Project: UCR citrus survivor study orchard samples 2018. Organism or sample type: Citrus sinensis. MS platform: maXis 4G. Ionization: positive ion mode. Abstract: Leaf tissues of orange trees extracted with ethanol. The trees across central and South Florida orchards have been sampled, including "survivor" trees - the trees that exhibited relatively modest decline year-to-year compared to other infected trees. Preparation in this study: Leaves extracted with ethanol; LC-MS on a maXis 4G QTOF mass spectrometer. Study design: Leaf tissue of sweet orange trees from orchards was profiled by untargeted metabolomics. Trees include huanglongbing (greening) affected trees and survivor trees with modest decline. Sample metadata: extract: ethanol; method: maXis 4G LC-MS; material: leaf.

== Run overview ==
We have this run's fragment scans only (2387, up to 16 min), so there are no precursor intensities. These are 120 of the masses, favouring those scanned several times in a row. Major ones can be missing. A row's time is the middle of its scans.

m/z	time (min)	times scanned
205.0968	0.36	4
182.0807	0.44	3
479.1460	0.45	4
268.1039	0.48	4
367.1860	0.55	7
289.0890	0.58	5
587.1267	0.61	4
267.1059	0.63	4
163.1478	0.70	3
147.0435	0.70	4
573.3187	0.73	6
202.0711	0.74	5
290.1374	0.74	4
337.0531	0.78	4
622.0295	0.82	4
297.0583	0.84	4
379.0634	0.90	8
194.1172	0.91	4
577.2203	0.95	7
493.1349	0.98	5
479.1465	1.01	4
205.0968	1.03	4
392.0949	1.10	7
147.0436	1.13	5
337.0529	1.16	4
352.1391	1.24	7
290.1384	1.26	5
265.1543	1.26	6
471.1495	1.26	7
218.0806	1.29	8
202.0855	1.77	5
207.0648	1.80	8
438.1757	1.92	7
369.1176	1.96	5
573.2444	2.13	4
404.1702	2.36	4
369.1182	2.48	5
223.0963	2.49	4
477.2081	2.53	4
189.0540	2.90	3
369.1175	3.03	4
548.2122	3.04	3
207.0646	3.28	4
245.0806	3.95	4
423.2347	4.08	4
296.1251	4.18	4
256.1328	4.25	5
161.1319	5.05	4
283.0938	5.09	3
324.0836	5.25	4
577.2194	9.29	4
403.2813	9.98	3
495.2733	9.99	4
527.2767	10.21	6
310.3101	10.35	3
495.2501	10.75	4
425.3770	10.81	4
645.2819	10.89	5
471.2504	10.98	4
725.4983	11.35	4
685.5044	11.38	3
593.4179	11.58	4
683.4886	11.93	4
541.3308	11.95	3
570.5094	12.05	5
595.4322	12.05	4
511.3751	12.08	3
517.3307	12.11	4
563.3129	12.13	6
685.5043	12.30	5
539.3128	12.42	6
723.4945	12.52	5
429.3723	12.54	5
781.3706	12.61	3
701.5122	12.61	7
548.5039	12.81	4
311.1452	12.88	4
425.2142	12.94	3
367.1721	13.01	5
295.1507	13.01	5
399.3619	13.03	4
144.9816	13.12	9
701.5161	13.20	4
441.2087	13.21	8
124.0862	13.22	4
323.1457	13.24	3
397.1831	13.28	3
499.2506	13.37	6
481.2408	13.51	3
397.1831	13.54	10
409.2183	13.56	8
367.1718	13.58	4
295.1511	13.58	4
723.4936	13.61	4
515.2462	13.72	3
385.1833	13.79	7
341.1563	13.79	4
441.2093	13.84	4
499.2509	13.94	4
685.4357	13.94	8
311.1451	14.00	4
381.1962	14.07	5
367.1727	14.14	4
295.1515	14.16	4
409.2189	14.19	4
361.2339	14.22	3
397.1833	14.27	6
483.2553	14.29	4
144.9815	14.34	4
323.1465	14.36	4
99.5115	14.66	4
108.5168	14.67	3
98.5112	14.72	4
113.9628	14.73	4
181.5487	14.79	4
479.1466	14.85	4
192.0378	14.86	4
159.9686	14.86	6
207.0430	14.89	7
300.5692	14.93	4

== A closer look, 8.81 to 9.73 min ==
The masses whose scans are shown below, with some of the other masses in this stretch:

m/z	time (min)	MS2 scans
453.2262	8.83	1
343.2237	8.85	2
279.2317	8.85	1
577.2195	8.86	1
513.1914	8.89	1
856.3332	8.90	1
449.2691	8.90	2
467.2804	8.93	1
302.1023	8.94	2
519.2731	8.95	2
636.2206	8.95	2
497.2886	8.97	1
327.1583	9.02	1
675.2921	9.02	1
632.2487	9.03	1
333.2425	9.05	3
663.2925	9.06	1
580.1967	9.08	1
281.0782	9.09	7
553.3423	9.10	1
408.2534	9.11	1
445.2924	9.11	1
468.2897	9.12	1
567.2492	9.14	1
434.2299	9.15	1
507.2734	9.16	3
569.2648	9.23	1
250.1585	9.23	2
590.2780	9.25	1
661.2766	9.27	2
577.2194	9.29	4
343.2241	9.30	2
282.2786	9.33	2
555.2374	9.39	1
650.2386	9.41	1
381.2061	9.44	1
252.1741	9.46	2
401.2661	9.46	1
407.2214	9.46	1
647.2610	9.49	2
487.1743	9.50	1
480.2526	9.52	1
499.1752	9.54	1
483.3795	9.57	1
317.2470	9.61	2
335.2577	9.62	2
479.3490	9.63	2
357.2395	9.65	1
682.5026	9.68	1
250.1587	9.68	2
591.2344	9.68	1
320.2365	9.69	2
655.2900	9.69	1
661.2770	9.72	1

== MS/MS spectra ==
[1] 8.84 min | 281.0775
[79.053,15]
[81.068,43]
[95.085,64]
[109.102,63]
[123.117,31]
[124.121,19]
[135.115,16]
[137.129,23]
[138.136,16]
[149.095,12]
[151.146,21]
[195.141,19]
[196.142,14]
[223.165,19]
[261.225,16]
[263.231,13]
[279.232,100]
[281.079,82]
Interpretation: Fragments with one fitting formula: 95.085 C7H11+.

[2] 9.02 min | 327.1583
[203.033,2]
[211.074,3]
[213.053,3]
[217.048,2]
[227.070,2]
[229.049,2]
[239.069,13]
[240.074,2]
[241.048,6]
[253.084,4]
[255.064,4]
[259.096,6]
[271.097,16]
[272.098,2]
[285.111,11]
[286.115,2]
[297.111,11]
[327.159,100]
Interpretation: Likely formula C20H22O4 ([M+H]+, ion C20H23O4+). Confidence 1.00.
Ranked candidates for C20H22O4 [M+H]+: Dentatin, C=CC(C)(C)c1c2c(c(OC)c3ccc(=O)oc13)C=CC(C)(C)O2 (0.29) | C=CC(C)(C)c1c(OC)c2c(c3ccc(=O)oc13)OC(C)(C)C=C2 (0.17) | none of these (0.54)
Annotated peaks: 327.159 precursor | 297.111 C18H17O4+ loss of C2H6 | 285.111 C17H17O4+ loss of C3H6 | 255.064 C15H11O4+ loss of C5H12 | 253.084 C16H13O3+ loss of C4H10O | 241.048 C14H9O4+ loss of C6H14 | 239.069 C15H11O3+ loss of C5H12O | 229.049 C13H9O4+ loss of C7H14 | 227.070 C14H11O3+ | 217.048 C12H9O4+ | 213.053 C13H9O3+ | 211.074 C14H11O2+ | 203.033 C11H7O4+

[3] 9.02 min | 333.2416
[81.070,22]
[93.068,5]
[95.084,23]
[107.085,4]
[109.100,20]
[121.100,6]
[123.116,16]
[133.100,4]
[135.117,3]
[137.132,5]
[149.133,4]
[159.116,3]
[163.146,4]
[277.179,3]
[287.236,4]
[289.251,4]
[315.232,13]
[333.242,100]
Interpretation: Likely formula C21H32O3 ([M+H]+, ion C21H33O3+). Confidence 0.73.
Annotated peaks: 333.242 precursor | 289.251 C20H33O+ loss of CO2 | 287.236 C20H31O+ loss of CH2O2 | 163.146 C12H19+ | 159.116 C12H15+ | 149.133 C11H17+ | 137.132 C10H17+ | 135.117 C10H15+ | 133.100 C10H13+ | 123.116 C9H15+ | 121.100 C9H13+ | 109.100 C8H13+ | 107.085 C8H11+ | 95.084 C7H11+ | 93.068 C7H9+ | 81.070 C6H9+

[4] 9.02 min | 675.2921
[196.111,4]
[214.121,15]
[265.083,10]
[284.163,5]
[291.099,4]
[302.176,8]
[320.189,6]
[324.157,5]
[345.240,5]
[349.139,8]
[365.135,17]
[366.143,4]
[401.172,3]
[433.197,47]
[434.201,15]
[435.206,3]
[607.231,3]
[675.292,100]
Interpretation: Ion formula probably C40H44NaO8+. A better scan would help confirm this. Confidence 0.69.
Annotated peaks: 675.292 precursor | 365.135 C20H22NaO5+ | 349.139 C20H22NaO4+ | 345.240 C22H33O3+ | 291.099 C19H15O3+ | 265.083 C15H14NaO3+

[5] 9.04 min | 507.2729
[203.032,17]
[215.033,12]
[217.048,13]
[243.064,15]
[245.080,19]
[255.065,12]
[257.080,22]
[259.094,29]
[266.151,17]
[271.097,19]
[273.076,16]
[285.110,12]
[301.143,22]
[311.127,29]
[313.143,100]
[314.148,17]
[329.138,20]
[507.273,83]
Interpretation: Ion formula probably C31H39O6+. Confidence 0.57.
Annotated peaks: 507.273 precursor | 313.143 C19H21O4+ | 311.127 C19H19O4+ | 301.143 C18H21O4+ | 285.110 C17H17O4+ | 257.080 C15H13O4+ | 245.080 C14H13O4+ | 243.064 C14H11O4+ | 217.048 C12H9O4+ | 215.033 C12H7O4+ | 203.032 C11H7O4+

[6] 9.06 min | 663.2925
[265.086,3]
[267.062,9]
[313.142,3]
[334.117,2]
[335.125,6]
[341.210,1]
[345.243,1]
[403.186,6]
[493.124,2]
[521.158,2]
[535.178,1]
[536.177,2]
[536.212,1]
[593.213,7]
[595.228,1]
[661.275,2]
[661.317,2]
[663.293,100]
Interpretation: Precursor loses C5H8 to 595.228.

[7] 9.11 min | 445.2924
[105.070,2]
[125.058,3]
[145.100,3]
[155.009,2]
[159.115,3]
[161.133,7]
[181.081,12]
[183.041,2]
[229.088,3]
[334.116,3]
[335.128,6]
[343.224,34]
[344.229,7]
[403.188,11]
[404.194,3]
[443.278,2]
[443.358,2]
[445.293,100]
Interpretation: Ion formula probably C25H42NaO5+. A better scan would help confirm this.

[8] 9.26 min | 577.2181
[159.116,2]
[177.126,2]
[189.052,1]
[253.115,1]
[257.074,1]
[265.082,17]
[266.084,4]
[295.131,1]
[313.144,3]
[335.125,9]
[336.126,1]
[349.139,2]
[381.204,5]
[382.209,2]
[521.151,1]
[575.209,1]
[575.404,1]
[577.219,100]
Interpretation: Likely formula C34H34O7 ([M+Na]+, ion C34H34NaO7+). Confidence 0.92. Likely class: Coumarins and derivatives. A better scan would help confirm this.
Ranked candidates for C34H34O7 [M+Na]+: C=CC(C)(C)c1c2c3c(c4ccc(=O)oc14)OC(C)(C=Cc1c(OC)ccc4ccc(=O)oc14)CC3CC(C)(C)O2 (0.11) | C=CC(C)(C)c1c2c3c(c4ccc(=O)oc14)OC(C)(C=Cc1cc4ccc(=O)oc4cc1OC)CC3CC(C)(C)O2 (in silico) (0.06) | none of these (0.83)
Annotated peaks: 577.219 precursor | 381.204 C24H29O4+ | 349.139 C20H22NaO4+ | 335.125 C19H20NaO4+ | 295.131 C19H19O3+ | 265.082 C15H14NaO3+ | 177.126 C12H17O+ | 159.116 C12H15+

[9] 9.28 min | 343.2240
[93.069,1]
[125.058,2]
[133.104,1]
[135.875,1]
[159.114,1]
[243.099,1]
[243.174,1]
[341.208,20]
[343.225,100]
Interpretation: Ranked ion formulas (unconfirmed): C20H32NaO3+ 0.14.

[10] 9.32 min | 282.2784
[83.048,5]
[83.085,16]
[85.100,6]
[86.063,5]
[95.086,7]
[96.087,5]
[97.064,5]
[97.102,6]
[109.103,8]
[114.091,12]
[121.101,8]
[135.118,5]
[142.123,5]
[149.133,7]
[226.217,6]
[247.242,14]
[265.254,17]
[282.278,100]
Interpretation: Composition C18H36NO+; not identified further.

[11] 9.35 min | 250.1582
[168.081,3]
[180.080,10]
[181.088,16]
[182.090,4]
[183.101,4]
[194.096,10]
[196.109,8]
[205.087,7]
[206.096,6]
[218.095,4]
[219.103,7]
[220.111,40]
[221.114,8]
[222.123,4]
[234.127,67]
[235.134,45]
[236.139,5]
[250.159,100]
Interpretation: Likely formula C18H19N ([M+H]+, ion C18H20N+). Confidence 0.80.
Annotated peaks: 250.159 precursor | 235.134 C17H17N+• | 234.127 C17H16N+ loss of CH4 | 220.111 C16H14N+ loss of C2H6 | 206.096 C15H12N+ loss of C3H8 | 194.096 C14H12N+ loss of C4H8 | 181.088 C13H11N+• | 180.080 C13H10N+ loss of C5H10

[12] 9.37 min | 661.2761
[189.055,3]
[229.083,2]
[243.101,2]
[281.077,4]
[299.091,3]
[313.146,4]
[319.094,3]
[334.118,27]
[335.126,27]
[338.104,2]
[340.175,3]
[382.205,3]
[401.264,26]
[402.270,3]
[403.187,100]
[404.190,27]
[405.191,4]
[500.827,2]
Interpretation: Likely formula C39H42O8 ([M+Na]+, ion C39H42NaO8+). Confidence 0.80.
Annotated peaks: 335.126 C21H19O4+ | 334.118 C21H18O4+•

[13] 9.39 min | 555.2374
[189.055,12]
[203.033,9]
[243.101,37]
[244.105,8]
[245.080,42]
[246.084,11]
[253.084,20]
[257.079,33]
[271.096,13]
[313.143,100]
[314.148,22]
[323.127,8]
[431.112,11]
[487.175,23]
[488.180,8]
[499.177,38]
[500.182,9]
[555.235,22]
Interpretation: Likely formula C34H34O7 ([M+H]+, ion C34H35O7+). Confidence 0.89.
Annotated peaks: 555.235 precursor | 313.143 C19H21O4+ | 271.096 C16H15O4+ | 257.079 C15H13O4+ | 253.084 C16H13O3+ | 245.080 C14H13O4+ | 243.101 C15H15O3+ | 203.033 C11H7O4+ | 189.055 C11H9O3+

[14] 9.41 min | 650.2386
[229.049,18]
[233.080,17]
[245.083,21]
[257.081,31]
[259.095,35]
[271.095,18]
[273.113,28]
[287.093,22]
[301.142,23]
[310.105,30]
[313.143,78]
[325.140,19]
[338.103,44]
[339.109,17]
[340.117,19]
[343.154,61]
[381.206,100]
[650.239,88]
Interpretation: Ion formula probably C38H36NO9+. A better scan would help confirm this. Confidence 0.69.
Annotated peaks: 650.239 precursor | 381.206 C27H27NO+• | 343.154 C23H21NO2+• | 340.117 C19H18NO5+ | 339.109 C19H17NO5+• | 310.105 C18H16NO4+ | 301.142 C18H21O4+ | 287.093 C19H13NO2+• | 273.113 C19H15NO+• | 271.095 C16H15O4+ | 259.095 C15H15O4+ | 233.080 C13H13O4+

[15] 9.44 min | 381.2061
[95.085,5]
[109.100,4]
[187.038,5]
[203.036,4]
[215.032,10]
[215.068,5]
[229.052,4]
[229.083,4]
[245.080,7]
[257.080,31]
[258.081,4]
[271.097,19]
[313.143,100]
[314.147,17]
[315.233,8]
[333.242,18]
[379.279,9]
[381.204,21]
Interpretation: Ion formula probably C24H29O4+. A better scan would help confirm this.

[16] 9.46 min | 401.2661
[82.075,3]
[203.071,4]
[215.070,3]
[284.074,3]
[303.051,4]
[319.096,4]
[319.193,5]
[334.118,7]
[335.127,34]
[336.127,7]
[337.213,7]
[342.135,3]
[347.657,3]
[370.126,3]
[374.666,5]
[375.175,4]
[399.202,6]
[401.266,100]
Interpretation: Ion formula probably C23H38NaO4+. This ion alone may not settle the call.

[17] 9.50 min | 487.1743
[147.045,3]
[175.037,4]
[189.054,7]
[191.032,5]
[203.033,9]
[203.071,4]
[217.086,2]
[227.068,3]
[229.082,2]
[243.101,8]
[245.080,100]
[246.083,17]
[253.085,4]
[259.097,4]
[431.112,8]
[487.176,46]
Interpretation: Likely formula C29H26O7 ([M+H]+, ion C29H27O7+). Confidence 0.82. Likely class: Coumarins and derivatives.
Annotated peaks: 487.176 precursor | 253.085 C16H13O3+ | 245.080 C14H13O4+ | 203.033 C11H7O4+ | 191.032 C10H7O4+ | 189.054 C11H9O3+

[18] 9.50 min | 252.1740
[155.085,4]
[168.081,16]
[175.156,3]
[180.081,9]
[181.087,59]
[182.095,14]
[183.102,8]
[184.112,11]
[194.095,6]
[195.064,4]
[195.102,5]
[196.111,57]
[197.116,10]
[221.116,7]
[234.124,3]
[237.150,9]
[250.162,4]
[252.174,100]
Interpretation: Likely formula C18H21N ([M+H]+, ion C18H22N+). Confidence 0.88.
Annotated peaks: 252.174 precursor | 237.150 C17H19N+• | 196.111 C14H14N+ loss of C4H8 | 194.095 C14H12N+ loss of C4H10 | 184.112 C13H14N+ loss of C5H8 | 182.095 C13H12N+ loss of C5H10 | 181.087 C13H11N+• | 168.081 C12H10N+ loss of C6H12 | 155.085 C12H11+ loss of C6H11N

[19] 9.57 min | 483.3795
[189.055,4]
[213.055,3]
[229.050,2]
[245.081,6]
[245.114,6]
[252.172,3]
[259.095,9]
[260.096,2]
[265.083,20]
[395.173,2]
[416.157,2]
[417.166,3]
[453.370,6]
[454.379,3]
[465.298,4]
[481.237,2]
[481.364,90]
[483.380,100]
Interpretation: Ion formula probably C30H52NaO3+. A better scan would help confirm this.

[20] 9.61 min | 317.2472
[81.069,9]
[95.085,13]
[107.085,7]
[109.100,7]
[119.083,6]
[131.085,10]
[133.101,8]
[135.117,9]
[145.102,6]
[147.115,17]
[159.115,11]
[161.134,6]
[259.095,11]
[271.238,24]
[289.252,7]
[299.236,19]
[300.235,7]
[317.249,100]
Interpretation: Precursor loses H2O to 299.236, CO to 289.252. Fragments with one fitting formula: 133.101 C10H13+, 131.085 C10H11+, 107.085 C8H11+, 95.085 C7H11+, 81.069 C6H9+.

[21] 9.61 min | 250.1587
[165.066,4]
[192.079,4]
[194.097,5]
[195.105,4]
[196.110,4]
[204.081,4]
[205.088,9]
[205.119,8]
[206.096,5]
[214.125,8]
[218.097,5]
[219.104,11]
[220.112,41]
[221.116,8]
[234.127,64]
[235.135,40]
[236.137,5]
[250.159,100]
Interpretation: Likely formula C18H19N ([M+H]+, ion C18H20N+). Confidence 0.79.
Annotated peaks: 250.159 precursor | 235.135 C17H17N+• | 234.127 C17H16N+ loss of CH4 | 220.112 C16H14N+ loss of C2H6 | 206.096 C15H12N+ loss of C3H8 | 192.079 C14H10N+ loss of C4H10

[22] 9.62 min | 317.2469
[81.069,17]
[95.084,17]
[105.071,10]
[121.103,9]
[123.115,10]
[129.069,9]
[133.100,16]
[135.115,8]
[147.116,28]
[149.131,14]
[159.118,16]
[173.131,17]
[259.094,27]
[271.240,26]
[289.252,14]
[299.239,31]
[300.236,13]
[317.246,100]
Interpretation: Composition C21H33O2+; not identified further.

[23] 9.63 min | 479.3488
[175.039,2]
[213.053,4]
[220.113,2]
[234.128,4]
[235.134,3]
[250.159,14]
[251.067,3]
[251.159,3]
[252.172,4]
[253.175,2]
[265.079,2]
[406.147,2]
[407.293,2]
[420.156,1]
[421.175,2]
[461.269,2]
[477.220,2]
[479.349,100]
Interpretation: Ion formula probably C30H48NaO3+. A better scan would help confirm this.

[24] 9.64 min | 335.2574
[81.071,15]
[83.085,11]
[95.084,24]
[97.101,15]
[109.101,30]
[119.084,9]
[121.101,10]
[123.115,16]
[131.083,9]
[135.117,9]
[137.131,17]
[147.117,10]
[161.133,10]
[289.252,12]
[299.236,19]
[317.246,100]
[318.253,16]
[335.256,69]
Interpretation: Composition C21H35O3+; not identified further. A better scan would help confirm this. Confidence 0.90.
Annotated peaks: 335.256 precursor | 318.253 C21H34O2+• | 317.246 C21H33O2+ loss of H2O | 299.236 C21H31O+ loss of 2 H2O | 289.252 C20H33O+ loss of CH2O2 | 121.101 C9H13+ | 109.101 C8H13+ | 97.101 C7H13+ | 95.084 C7H11+ | 83.085 C6H11+

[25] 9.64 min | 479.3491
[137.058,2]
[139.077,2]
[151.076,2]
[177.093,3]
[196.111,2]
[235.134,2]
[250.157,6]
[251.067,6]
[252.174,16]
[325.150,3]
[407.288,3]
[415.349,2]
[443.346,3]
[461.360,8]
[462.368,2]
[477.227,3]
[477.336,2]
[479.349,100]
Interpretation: Ion formula probably C30H48NaO3+. A better scan would help confirm this.

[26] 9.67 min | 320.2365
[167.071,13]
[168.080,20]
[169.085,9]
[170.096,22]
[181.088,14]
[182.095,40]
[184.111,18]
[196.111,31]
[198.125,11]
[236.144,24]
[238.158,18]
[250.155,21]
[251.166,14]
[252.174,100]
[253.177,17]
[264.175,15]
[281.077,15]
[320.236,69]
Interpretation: Likely formula C23H29N ([M+H]+, ion C23H30N+). Confidence 0.82.
Annotated peaks: 320.236 precursor | 252.174 C18H22N+ loss of C5H8 | 251.166 C18H21N+• | 238.158 C17H20N+ loss of C6H10 | 196.111 C14H14N+ | 184.111 C13H14N+ | 182.095 C13H12N+ | 181.088 C13H11N+• | 170.096 C12H12N+ | 168.080 C12H10N+ | 167.071 C12H9N+•

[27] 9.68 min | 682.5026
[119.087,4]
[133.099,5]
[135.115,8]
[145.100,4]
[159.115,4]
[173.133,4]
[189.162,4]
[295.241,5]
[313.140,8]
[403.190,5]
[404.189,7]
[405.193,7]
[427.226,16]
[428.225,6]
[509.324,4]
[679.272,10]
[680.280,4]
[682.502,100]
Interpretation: Fragments with one fitting formula: 145.100 C11H13+.

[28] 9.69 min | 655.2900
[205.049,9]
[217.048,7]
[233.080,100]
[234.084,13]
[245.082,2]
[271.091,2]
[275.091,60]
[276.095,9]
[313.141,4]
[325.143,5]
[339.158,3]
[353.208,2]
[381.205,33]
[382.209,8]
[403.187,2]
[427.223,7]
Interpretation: Ion formula probably C39H43O9+. Confidence 0.58.
Ranked candidates for C39H42O9 [M+H]+: C=CC(C)(C)c1cc2c(OC3c4c(cc(OC)c5ccc(=O)oc45)OC(C)(C)C3O)c3c(c(C(C)(C)C=C)c2oc1=O)OC(C)(C)C=C3 (in silico) (0.15) | none of these (0.85)
Annotated peaks: 427.223 C29H31O3+ | 381.205 C24H29O4+ | 233.080 C13H13O4+ | 217.048 C12H9O4+ | 205.049 C11H9O4+

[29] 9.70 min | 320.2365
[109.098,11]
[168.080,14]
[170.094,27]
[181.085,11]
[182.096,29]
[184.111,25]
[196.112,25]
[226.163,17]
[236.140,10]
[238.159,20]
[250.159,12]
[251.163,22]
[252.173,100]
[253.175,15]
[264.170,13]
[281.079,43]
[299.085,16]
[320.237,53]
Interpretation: Precursor loses C5H8 to 252.173. Fragments with one fitting formula: 168.080 C12H10N+.

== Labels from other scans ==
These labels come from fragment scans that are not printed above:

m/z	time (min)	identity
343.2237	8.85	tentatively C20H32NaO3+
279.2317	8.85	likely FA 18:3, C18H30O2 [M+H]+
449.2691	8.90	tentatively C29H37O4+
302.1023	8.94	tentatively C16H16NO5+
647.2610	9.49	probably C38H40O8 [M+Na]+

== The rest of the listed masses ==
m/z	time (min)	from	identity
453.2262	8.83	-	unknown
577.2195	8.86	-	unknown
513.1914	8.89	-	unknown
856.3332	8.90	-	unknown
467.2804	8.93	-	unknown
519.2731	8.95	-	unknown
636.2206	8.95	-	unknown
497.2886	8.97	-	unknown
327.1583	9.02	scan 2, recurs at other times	probably C20H22O4 [M+H]+ (perhaps background, or a peak's tail)
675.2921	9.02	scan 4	tentatively C40H44NaO8+
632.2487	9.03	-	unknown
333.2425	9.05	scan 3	probably C21H32O3 [M+H]+
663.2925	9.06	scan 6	unknown
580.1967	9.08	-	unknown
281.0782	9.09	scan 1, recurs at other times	unknown (perhaps background, or a peak's tail)
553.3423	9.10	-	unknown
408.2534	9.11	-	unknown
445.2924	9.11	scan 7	tentatively C25H42NaO5+
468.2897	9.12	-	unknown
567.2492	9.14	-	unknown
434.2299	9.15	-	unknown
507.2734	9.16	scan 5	tentatively C31H39O6+
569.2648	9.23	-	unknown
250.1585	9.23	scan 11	probably C18H19N [M+H]+
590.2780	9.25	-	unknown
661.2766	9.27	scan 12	probably C39H42O8 [M+Na]+
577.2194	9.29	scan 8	probably C34H34O7 [M+Na]+
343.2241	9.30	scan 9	unknown
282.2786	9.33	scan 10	probably C18H36NO+
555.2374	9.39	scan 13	probably C34H34O7 [M+H]+
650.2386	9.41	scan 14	tentatively C38H36NO9+
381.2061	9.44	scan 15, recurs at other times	tentatively C24H29O4+ (perhaps background, or a peak's tail)
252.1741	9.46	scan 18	probably C18H21N [M+H]+
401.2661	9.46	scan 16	tentatively C23H38NaO4+
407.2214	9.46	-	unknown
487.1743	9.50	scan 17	probably C29H26O7 [M+H]+
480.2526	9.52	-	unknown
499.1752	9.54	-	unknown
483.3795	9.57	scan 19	tentatively C30H52NaO3+
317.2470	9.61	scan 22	probably C21H33O2+
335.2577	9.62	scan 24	probably C21H35O3+
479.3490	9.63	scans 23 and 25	tentatively C30H48NaO3+
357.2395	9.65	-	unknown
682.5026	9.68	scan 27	unknown
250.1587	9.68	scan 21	probably C18H19N [M+H]+
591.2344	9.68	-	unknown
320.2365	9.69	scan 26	probably C23H29N [M+H]+
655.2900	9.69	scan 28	tentatively C39H43O9+
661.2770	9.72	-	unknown